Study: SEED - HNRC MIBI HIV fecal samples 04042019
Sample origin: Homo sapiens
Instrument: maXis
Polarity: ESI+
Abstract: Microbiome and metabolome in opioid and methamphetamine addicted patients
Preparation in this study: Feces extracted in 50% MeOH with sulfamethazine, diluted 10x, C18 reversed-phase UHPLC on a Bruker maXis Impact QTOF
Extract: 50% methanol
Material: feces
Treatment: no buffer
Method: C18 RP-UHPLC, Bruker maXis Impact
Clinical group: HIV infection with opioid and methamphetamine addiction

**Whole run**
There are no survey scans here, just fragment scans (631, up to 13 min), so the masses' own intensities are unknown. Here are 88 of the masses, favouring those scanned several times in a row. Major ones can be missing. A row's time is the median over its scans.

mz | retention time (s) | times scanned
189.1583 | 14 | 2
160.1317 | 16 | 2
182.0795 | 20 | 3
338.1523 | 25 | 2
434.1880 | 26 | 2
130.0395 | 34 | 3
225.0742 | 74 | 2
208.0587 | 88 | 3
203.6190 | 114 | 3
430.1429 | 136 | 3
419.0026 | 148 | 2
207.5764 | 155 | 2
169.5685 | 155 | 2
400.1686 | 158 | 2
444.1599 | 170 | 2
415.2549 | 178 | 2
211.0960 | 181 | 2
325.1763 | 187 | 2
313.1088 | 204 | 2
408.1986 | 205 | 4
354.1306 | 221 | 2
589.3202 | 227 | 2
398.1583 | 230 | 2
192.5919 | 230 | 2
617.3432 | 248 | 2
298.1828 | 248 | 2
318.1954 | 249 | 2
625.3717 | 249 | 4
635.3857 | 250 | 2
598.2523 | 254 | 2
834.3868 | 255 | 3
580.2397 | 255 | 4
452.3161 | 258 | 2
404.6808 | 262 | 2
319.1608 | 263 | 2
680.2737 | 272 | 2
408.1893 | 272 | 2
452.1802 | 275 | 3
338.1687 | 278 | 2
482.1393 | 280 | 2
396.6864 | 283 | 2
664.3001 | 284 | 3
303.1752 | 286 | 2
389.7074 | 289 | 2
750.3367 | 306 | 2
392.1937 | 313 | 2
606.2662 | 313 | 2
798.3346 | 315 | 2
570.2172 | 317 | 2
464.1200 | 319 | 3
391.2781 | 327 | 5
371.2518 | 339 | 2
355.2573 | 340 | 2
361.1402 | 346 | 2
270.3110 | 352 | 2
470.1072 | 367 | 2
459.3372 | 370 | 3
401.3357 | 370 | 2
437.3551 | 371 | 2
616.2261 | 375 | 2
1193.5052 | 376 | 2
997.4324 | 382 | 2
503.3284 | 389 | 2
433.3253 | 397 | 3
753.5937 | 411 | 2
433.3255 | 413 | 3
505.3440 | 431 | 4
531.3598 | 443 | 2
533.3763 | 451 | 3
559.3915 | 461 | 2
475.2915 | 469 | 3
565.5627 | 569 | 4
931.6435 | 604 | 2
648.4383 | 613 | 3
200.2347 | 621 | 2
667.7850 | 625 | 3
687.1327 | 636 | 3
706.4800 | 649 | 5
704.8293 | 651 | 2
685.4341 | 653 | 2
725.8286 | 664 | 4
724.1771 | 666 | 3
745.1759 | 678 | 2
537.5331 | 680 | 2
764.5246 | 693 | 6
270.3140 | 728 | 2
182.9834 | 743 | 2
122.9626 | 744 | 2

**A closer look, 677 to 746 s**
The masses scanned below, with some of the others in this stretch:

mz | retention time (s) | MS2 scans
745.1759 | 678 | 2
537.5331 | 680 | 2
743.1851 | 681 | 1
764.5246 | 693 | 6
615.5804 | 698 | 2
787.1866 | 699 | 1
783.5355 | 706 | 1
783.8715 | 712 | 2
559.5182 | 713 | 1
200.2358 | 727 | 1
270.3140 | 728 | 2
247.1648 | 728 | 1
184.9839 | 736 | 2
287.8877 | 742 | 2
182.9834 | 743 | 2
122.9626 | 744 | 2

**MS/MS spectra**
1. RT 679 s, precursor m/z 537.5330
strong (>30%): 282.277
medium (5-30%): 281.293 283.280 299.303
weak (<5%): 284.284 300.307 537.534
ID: [M+H]+ of C34H68N2O2; a weak lead is N-[2-(hexadecanoylamino)ethyl]hexadecanamide, CCCCCCCCCCCCCCCC(=O)NCCNC(=O)CCCCCCCCCCCCCCC or something close to it. Likely class: Fatty Acyls.
Peaks: 281.293 C18H37N2+; 282.277 C18H36NO+; 299.303 C18H39N2O+; 537.534 precursor

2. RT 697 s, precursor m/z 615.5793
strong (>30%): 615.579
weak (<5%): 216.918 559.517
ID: Reads as inorganic or metal-containing ion. This scan alone may not settle the call.

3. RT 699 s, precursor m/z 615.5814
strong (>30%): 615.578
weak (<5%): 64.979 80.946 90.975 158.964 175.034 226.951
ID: Reads as inorganic or metal-containing ion.

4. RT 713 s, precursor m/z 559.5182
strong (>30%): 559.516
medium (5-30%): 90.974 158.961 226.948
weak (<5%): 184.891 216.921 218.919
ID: Reads as inorganic or metal-containing ion.

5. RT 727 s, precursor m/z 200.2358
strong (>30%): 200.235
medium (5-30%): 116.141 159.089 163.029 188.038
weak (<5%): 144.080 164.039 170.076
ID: Composition C13H30N+; not identified further. This scan alone may not settle the call.

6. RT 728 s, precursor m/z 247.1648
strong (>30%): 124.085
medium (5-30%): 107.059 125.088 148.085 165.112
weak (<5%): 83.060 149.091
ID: Ion formula probably C12H19N6+. This ion alone may not settle the call. Much of the strong signal is not assigned to this ion.

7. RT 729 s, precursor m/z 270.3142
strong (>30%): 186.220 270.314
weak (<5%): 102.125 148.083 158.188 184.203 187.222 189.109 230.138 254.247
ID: Composition C18H40N+; not identified further. Likely class: Organonitrogen compounds. This scan alone may not settle the call.
Peaks: 186.220 C12H28N+ loss of C6H12; 270.314 precursor

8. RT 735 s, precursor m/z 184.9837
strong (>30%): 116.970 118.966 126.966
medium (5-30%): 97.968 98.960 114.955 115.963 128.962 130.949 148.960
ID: Reads as inorganic or metal-containing ion.

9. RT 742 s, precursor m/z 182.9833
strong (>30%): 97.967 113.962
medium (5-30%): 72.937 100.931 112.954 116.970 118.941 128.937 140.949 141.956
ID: Reads as inorganic or metal-containing ion.

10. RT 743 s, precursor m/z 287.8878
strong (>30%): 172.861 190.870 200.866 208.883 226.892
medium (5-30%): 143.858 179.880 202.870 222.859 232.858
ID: Reads as inorganic or metal-containing ion.

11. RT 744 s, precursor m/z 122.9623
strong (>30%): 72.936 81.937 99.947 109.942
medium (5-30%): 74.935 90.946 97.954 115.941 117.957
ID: Reads as inorganic or metal-containing ion.

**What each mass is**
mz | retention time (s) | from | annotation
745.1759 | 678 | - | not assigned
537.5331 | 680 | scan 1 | tentatively N-[2-(hexadecanoylamino)ethyl]hexadecanamide or an isomer, C34H68N2O2 [M+H]+, usually a lab contaminant
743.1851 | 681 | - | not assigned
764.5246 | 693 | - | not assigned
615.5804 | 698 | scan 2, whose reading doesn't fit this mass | not assigned
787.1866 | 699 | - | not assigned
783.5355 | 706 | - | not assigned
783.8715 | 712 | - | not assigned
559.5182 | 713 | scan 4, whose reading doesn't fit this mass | not assigned
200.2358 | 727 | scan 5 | probably C13H30N+
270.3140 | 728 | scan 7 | probably C18H40N+
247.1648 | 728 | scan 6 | tentatively C12H19N6+ (the spectrum may be mixed)
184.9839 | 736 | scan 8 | probably an inorganic or metal-containing ion
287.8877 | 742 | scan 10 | probably an inorganic or metal-containing ion
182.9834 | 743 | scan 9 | probably an inorganic or metal-containing ion
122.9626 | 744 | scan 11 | probably an inorganic or metal-containing ion